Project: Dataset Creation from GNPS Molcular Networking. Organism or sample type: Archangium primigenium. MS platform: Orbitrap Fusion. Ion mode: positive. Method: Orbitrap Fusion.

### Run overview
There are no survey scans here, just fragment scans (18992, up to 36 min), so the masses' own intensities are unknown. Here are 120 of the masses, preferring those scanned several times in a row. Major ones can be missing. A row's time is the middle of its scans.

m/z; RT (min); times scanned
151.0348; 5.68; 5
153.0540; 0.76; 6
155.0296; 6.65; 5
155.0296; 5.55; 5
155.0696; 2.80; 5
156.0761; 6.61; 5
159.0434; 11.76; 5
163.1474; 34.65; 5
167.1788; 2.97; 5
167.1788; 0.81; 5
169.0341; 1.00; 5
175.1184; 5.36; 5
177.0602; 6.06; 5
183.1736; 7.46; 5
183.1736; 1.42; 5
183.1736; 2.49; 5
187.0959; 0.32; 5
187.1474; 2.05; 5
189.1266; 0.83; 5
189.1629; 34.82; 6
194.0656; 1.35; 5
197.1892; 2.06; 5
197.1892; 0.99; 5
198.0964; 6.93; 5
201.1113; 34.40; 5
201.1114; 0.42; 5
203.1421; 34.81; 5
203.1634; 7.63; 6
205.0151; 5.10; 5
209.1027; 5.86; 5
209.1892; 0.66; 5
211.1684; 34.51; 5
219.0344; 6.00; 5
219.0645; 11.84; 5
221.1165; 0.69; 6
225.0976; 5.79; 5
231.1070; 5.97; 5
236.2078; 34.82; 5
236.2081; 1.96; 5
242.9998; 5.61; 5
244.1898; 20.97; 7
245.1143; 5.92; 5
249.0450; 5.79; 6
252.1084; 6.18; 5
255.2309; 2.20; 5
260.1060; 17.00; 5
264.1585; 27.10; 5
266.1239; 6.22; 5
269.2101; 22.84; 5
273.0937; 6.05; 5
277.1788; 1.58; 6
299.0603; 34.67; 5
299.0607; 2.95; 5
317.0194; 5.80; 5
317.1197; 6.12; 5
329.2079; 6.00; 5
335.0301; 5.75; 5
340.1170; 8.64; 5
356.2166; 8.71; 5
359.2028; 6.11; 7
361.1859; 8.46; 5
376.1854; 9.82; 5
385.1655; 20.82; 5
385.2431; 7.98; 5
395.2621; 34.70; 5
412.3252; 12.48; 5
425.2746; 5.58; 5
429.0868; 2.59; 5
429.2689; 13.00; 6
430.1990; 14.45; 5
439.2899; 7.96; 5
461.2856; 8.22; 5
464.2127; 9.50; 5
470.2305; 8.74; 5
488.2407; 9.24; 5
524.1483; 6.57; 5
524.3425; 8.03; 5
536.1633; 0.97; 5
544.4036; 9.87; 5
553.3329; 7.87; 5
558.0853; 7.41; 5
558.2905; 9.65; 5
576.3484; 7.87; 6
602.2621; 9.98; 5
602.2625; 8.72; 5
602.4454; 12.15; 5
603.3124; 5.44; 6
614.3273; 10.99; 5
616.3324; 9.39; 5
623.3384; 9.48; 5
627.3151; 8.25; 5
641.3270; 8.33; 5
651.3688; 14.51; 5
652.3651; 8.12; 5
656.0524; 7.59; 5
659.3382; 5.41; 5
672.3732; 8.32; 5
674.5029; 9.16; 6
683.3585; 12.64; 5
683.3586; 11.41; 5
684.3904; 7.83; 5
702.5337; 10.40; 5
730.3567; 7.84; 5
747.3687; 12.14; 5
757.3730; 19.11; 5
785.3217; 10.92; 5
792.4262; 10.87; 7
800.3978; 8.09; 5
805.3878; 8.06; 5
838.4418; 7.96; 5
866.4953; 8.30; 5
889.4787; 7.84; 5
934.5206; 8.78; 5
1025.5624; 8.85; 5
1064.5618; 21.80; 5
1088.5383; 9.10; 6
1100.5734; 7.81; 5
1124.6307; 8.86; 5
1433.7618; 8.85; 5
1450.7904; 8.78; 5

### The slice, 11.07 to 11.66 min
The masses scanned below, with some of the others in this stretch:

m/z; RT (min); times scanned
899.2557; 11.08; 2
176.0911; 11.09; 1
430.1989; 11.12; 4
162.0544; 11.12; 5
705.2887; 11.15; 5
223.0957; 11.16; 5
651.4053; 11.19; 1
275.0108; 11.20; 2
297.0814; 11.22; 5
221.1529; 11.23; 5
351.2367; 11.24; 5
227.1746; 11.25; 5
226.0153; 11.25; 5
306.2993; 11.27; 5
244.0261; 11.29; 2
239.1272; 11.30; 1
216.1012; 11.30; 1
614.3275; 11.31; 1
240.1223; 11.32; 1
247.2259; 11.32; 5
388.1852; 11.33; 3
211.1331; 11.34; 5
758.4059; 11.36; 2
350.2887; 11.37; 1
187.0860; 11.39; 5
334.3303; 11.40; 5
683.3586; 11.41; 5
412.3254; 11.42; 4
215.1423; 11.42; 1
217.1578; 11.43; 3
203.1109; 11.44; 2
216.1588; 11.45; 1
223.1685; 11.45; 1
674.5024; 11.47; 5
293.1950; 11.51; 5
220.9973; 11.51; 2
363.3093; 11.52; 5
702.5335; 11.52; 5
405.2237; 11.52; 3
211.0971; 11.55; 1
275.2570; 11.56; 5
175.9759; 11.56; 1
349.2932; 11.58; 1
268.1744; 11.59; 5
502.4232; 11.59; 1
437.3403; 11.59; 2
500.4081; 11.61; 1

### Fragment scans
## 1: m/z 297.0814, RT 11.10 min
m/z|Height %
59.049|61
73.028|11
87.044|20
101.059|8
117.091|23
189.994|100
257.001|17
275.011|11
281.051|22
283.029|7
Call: Likely metal adduct ion.

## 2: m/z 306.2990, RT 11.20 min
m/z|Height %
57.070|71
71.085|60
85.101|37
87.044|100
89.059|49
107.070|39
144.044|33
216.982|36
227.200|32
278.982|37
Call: C17H40NO3+; most likely C17H36O3 as [M+NH4]+. No structure assigned.
Annotated peaks: 107.070 C4H11O3+; 87.044 C4H7O2+; 85.101 C6H13+; 71.085 C5H11+; 57.070 C4H9+

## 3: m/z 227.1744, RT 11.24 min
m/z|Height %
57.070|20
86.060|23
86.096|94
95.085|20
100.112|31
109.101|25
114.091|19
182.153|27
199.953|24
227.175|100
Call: The ion is C12H23N2O2+.
Annotated peaks: 227.175 C12H23N2O2+ precursor; 182.153 C11H20NO+ loss of CH3NO; 114.091 C6H12NO+; 109.101 C8H13+; 100.112 C6H14N+; 95.085 C7H11+; 86.096 C5H12N+; 86.060 C4H8NO+; 57.070 C4H9+

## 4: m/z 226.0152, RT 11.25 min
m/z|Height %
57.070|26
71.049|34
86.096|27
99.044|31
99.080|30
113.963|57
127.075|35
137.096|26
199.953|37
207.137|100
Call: By mass alone: 99.044 C5H7O2+. No formula scored well. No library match.

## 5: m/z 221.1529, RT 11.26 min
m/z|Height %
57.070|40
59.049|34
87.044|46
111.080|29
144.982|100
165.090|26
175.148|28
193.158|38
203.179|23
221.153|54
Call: C14H21O2+; most likely C14H20O2 as [M+H]+. No structure assigned.
Annotated peaks: 221.153 C14H21O2+ precursor; 193.158 C13H21O+ loss of CO; 175.148 C13H19+ loss of CH2O2; 165.090 C10H13O2+ loss of C4H8; 111.080 C7H11O+; 87.044 C4H7O2+; 59.049 C3H7O+; 57.070 C4H9+

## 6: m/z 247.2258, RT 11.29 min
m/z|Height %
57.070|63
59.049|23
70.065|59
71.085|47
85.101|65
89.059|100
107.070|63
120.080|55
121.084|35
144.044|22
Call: By mass alone: 107.070 C4H11O3+, 89.059 C4H9O2+, 85.101 C6H13+, 71.085 C5H11+, 59.049 C3H7O+, 57.070 C4H9+. Commonly read as 89.059 (polyethylene glycol unit), though other structures fit. No formula scored well. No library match.

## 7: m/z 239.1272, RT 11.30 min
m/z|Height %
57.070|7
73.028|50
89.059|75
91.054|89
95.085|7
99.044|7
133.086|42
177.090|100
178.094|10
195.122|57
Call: Ion formula probably C13H19O4+.
Annotated peaks: 177.090 C11H13O2+ loss of C2H6O2; 133.086 C6H13O3+; 99.044 C5H7O2+; 95.085 C7H11+; 91.054 C7H7+; 89.059 C4H9O2+; 73.028 C3H5O2+; 57.070 C4H9+

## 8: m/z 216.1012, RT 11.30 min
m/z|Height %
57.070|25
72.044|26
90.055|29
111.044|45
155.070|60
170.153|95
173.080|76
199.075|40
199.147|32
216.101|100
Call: C13H14NO2+; most likely C13H13NO2 as [M+H]+. No structure assigned.

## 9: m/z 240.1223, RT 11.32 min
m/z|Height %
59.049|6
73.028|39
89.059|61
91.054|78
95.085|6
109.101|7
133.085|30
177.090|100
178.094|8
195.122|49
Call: Ion formula probably C12H18NO4+.
Annotated peaks: 177.090 C11H13O2+ loss of CH5NO2; 133.085 C6H13O3+; 109.101 C8H13+; 95.085 C7H11+; 91.054 C7H7+; 89.059 C4H9O2+; 73.028 C3H5O2+; 59.049 C3H7O+

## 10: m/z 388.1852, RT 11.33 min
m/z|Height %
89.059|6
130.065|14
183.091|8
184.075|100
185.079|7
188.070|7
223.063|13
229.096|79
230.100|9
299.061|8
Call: Ion C20H26N3O5+; neutral C20H25N3O5, RDBE 10; structure open.
Annotated peaks: 229.096 C13H13N2O2+; 188.070 C11H10NO2+; 184.075 C12H10NO+; 183.091 C12H11N2+; 130.065 C9H8N+

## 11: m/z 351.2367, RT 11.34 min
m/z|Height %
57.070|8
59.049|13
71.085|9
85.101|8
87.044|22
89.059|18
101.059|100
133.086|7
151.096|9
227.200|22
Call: C17H35O7+; most likely C17H34O7 as [M+H]+. No structure assigned.
Annotated peaks: 227.200 C14H27O2+; 151.096 C6H15O4+; 133.086 C6H13O3+; 101.059 C5H9O2+; 89.059 C4H9O2+; 87.044 C4H7O2+; 85.101 C6H13+; 71.085 C5H11+; 59.049 C3H7O+; 57.070 C4H9+

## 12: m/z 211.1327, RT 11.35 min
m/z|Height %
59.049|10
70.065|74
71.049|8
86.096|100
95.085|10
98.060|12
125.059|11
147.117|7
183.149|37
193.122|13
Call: Neutral losses: H2O to 193.122. By mass alone: 147.117 C11H15+, 125.059 C7H9O2+, 95.085 C7H11+, 86.096 C5H12N+, 71.049 C4H7O+, 59.049 C3H7O+. Commonly read as 86.096 (leucine or isoleucine immonium), though other structures fit. No formula scored well. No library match.

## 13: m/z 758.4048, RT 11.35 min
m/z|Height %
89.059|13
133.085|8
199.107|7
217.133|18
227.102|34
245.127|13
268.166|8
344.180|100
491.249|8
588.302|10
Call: C37H56N7O10+; most likely C37H55N7O10 as [M+H]+. No structure assigned. Likely class: Carboxylic acids and derivatives.
Possible structures for C37H55N7O10 [M+H]+ (probability): CC(NC(=O)C(N)C(C)C)C(=O)N1CCCC1C(=O)NC(Cc1ccccc1)C(=O)N1CCCC1C(=O)NC(CCC(=O)O)C(=O)NC(C(=O)O)C(C)C (in silico) (22%); other (78%)
Annotated peaks: 491.249 C24H35N4O7+; 344.180 C15H26N3O6+; 245.127 C14H17N2O2+; 227.102 C10H15N2O4+; 217.133 C13H17N2O+; 199.107 C9H15N2O3+

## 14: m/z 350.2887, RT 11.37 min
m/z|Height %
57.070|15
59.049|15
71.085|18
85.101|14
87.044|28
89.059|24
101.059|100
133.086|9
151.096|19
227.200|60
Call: C18H40NO5+; most likely C18H36O5 as [M+NH4]+. No structure assigned.
Possible structures for C18H36O5 [M+NH4]+ (probability): 2-[2-(2-hydroxyethoxy)ethoxy]ethyl dodecanoate, CCCCCCCCCCCC(=O)OCCOCCOCCO (23%); other (77%)
Annotated peaks: 151.096 C6H15O4+; 101.059 C5H9O2+; 87.044 C4H7O2+; 85.101 C6H13+; 71.085 C5H11+; 59.049 C3H7O+; 57.070 C4H9+

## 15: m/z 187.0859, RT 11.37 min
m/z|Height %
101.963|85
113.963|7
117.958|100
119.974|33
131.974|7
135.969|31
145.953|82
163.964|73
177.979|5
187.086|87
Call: Ion formula probably C11H11N2O+. The call may need more than this one scan. Some main peaks are unassigned, so the spectrum may be mixed.

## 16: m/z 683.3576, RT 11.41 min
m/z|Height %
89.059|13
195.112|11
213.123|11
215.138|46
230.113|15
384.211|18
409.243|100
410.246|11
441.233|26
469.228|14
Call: By mass alone: 89.059 C4H9O2+. No formula scored well. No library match.

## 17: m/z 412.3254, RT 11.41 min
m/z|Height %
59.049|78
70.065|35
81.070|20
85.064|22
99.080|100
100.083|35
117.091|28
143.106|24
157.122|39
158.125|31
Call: Ion formula probably C20H46NO7+. This scan alone may not settle the call.
Annotated peaks: 157.122 C9H17O2+; 143.106 C8H15O2+; 117.091 C6H13O2+; 99.080 C6H11O+; 85.064 C5H9O+; 81.070 C6H9+; 59.049 C3H7O+

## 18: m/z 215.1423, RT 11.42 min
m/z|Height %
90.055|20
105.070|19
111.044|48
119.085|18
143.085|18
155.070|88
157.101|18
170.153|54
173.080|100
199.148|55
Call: Ion formula probably C15H19O+. The call may need more than this one scan. Some main peaks are unassigned, so the spectrum may be mixed.

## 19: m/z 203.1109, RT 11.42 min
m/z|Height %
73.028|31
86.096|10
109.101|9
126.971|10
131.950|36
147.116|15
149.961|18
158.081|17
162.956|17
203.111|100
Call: By mass alone: 109.101 C8H13+, 73.028 C3H5O2+. No formula scored well. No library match.

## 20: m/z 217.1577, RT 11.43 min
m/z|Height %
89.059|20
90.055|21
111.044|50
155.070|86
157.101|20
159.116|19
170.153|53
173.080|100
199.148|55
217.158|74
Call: Ion formula probably C15H21O+.

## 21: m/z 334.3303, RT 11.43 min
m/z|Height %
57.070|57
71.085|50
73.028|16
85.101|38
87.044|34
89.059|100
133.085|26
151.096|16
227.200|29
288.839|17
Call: C19H44NO3+; most likely C19H40O3 as [M+NH4]+. No structure assigned.
Possible structures for C19H40O3 [M+NH4]+ (probability): 2-(2-pentadecoxyethoxy)ethanol, CCCCCCCCCCCCCCCOCCOCCO (46%); other (54%)
Annotated peaks: 87.044 C4H7O2+; 85.101 C6H13+; 73.028 C3H5O2+; 71.085 C5H11+; 57.070 C4H9+

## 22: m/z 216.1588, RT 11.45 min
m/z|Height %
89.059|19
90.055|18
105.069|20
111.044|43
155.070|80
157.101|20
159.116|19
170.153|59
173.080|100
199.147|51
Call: C11H22NO3+; most likely C11H21NO3 as [M+H]+. No structure assigned.

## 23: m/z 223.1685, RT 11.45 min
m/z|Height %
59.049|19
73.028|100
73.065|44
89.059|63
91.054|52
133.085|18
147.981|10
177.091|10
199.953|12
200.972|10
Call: C14H23O2+; most likely C14H22O2 as [M+H]+. No structure assigned.
Annotated peaks: 91.054 C7H7+; 73.065 C4H9O+; 73.028 C3H5O2+; 59.049 C3H7O+

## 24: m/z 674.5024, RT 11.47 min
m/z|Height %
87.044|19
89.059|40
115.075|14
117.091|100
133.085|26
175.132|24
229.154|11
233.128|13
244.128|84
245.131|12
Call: Tentatively PPG (11), CC(O)COC(C)COC(C)COC(C)COC(C)COC(C)COC(C)COC(C)COC(C)COC(C)COC(C)CO or a related isomer (C33H68O12, [M+NH4]+). Likely class: Organooxygen compounds.
Annotated peaks: 175.132 C9H19O3+; 133.085 C6H13O3+; 117.091 C6H13O2+; 115.075 C6H11O2+; 89.059 C4H9O2+; 87.044 C4H7O2+

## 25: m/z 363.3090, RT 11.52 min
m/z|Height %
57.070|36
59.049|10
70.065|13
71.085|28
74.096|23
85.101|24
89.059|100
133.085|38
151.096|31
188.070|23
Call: By mass alone: 151.096 C6H15O4+, 133.085 C6H13O3+, 89.059 C4H9O2+, 85.101 C6H13+, 74.096 C4H12N+, 71.085 C5H11+, 70.065 C4H8N+, 59.049 C3H7O+, 57.070 C4H9+. Commonly read as 133.085 (polyethylene glycol unit), 89.059 (polyethylene glycol unit), though other structures fit. No formula scored well. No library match.

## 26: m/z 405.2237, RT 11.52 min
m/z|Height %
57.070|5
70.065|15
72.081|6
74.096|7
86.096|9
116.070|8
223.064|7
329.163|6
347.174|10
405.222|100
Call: By mass alone: 116.070 C5H10NO2+, 86.096 C5H12N+, 74.096 C4H12N+, 72.081 C4H10N+, 70.065 C4H8N+, 57.070 C4H9+. Commonly read as 86.096 (leucine or isoleucine immonium), 70.065 (proline immonium), though other structures fit. No formula scored well. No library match.

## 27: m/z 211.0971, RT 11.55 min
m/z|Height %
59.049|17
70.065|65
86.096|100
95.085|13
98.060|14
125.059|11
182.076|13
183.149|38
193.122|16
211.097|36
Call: By mass alone: 125.059 C7H9O2+, 95.085 C7H11+, 70.065 C4H8N+, 59.049 C3H7O+. Commonly read as 70.065 (proline immonium), though other structures fit. No formula scored well. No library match.

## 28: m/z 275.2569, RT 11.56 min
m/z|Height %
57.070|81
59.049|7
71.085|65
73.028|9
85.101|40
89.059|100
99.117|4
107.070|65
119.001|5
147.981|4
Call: [M+H]+ of C16H34O3; probably 2-(2-dodecoxyethoxy)ethanol, CCCCCCCCCCCCOCCOCCO or a near isomer. Likely class: Organooxygen compounds.
Annotated peaks: 107.070 C4H11O3+; 99.117 C7H15+; 85.101 C6H13+; 73.028 C3H5O2+; 71.085 C5H11+; 59.049 C3H7O+; 57.070 C4H9+

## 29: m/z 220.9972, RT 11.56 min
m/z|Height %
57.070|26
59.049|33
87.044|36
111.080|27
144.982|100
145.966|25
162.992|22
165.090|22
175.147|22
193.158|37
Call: Neutral losses: C2H5NO2 to 145.966. No formula scored well. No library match.

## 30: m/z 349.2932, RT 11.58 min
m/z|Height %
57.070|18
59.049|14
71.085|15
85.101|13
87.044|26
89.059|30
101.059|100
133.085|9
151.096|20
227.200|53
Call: Tentatively 2-[2-[2-(2-undecoxyethoxy)ethoxy]ethoxy]ethanol, CCCCCCCCCCCOCCOCCOCCOCCO or a related isomer (C19H40O5, [M+H]+). Likely class: Organooxygen compounds.
Possible structures for C19H40O5 [M+H]+ (probability): 2-[2-[2-(2-undecoxyethoxy)ethoxy]ethoxy]ethanol, CCCCCCCCCCCOCCOCCOCCOCCO (40%); 2-[2-[2-[2-(3-methyldecoxy)ethoxy]ethoxy]ethoxy]ethanol, CCCCCCCC(C)CCOCCOCCOCCOCCO (4%); 2-[2-[2-[2-(2-methyldecoxy)ethoxy]ethoxy]ethoxy]ethanol, CCCCCCCCC(C)COCCOCCOCCOCCO (4%); other (52%)
Annotated peaks: 151.096 C6H15O4+; 101.059 C5H9O2+; 87.044 C4H7O2+; 85.101 C6H13+; 71.085 C5H11+; 59.049 C3H7O+; 57.070 C4H9+

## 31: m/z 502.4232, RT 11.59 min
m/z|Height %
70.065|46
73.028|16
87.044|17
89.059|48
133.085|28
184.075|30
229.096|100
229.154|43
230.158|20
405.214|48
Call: By mass alone: 133.085 C6H13O3+, 89.059 C4H9O2+, 87.044 C4H7O2+, 73.028 C3H5O2+, 70.065 C4H8N+. Commonly read as 133.085 (polyethylene glycol unit), 89.059 (polyethylene glycol unit), 70.065 (proline immonium), though other structures fit. No formula scored well. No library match.

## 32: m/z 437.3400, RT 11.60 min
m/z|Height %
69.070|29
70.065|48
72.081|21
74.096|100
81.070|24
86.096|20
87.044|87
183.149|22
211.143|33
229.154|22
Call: By mass alone: 87.044 C4H7O2+, 86.096 C5H12N+, 81.070 C6H9+, 74.096 C4H12N+, 72.081 C4H10N+, 70.065 C4H8N+, 69.070 C5H9+. Commonly read as 86.096 (leucine or isoleucine immonium), 70.065 (proline immonium), though other structures fit. No formula scored well. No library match.

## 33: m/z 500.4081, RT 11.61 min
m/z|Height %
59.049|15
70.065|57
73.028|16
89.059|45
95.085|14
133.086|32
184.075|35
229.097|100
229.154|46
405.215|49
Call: By mass alone: 133.086 C6H13O3+, 95.085 C7H11+, 89.059 C4H9O2+, 73.028 C3H5O2+, 70.065 C4H8N+, 59.049 C3H7O+. Commonly read as 133.086 (polyethylene glycol unit), 89.059 (polyethylene glycol unit), 70.065 (proline immonium), though other structures fit. No formula scored well. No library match.

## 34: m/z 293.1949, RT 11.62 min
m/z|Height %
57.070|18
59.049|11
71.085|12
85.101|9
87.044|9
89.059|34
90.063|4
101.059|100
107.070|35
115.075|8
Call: C14H29O6+; most likely C14H28O6 as [M+H]+. No structure assigned.
Annotated peaks: 115.075 C6H11O2+; 107.070 C4H11O3+; 101.059 C5H9O2+; 89.059 C4H9O2+; 87.044 C4H7O2+; 85.101 C6H13+; 71.085 C5H11+; 59.049 C3H7O+; 57.070 C4H9+

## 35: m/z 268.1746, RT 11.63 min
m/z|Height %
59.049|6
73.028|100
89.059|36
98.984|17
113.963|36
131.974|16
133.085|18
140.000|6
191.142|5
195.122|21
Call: C11H26NO6+; most likely C11H22O6 as [M+NH4]+. No structure assigned.
Annotated peaks: 195.122 C8H19O5+ loss of C3H7NO; 133.085 C6H13O3+; 89.059 C4H9O2+; 73.028 C3H5O2+; 59.049 C3H7O+

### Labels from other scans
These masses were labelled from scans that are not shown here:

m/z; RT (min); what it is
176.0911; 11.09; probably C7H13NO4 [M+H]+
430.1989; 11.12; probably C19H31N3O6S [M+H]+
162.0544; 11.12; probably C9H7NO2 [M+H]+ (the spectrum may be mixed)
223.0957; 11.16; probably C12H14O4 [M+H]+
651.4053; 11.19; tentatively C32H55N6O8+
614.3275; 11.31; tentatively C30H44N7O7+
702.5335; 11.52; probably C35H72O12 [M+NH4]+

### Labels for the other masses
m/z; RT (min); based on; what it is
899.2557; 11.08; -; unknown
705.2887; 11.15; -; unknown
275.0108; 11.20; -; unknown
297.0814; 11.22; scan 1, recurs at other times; probably a metal adduct ion (perhaps background, or a peak's tail)
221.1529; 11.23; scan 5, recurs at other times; probably C14H20O2 [M+H]+ (perhaps background, or a peak's tail)
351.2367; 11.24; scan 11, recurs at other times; probably C17H34O7 [M+H]+ (perhaps background, or a peak's tail)
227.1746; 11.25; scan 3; C12H23N2O2+
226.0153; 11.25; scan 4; unknown
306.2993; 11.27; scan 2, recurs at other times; probably C17H36O3 [M+NH4]+ (perhaps background, or a peak's tail)
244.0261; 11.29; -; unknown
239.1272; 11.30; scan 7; tentatively C13H19O4+
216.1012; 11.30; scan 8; probably C13H13NO2 [M+H]+
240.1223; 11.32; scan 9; tentatively C12H18NO4+
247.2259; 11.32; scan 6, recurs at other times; unknown (perhaps background, or a peak's tail)
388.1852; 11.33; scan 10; C20H26N3O5+
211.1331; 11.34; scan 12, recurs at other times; unknown (perhaps background, or a peak's tail)
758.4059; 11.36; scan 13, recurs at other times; probably C37H55N7O10 [M+H]+ (perhaps background, or a peak's tail)
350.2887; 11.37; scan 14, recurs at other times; probably C18H36O5 [M+NH4]+ (perhaps background, or a peak's tail)
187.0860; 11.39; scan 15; tentatively C11H11N2O+ (the spectrum may be mixed)
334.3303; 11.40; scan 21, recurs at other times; probably C19H40O3 [M+NH4]+ (perhaps background, or a peak's tail)
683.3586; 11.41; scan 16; unknown
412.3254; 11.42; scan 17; tentatively C20H46NO7+
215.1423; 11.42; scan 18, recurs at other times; tentatively C15H19O+ (the spectrum may be mixed) (perhaps background, or a peak's tail)
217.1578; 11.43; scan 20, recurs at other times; tentatively C15H21O+ (perhaps background, or a peak's tail)
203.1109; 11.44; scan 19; unknown
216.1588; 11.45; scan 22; probably C11H21NO3 [M+H]+
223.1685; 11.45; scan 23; probably C14H22O2 [M+H]+
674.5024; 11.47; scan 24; tentatively PPG (11) or an isomer, C33H68O12 [M+NH4]+, usually a lab contaminant
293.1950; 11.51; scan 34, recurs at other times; probably C14H28O6 [M+H]+ (perhaps background, or a peak's tail)
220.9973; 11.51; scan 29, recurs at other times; unknown (perhaps background, or a peak's tail)
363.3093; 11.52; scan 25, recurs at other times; unknown (perhaps background, or a peak's tail)
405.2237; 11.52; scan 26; unknown
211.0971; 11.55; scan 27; unknown
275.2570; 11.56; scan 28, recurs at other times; likely 2-(2-dodecoxyethoxy)ethanol or an isomer, C16H34O3 [M+H]+, usually a lab contaminant (perhaps background, or a peak's tail)
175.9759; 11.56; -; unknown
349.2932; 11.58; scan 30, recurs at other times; tentatively 2-[2-[2-(2-undecoxyethoxy)ethoxy]ethoxy]ethanol or an isomer, C19H40O5 [M+H]+, usually a lab contaminant (perhaps background, or a peak's tail)
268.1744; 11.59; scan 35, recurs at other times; probably C11H22O6 [M+NH4]+ (perhaps background, or a peak's tail)
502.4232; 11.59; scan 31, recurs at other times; unknown (perhaps background, or a peak's tail)
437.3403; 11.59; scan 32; unknown
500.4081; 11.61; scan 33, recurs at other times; unknown (perhaps background, or a peak's tail)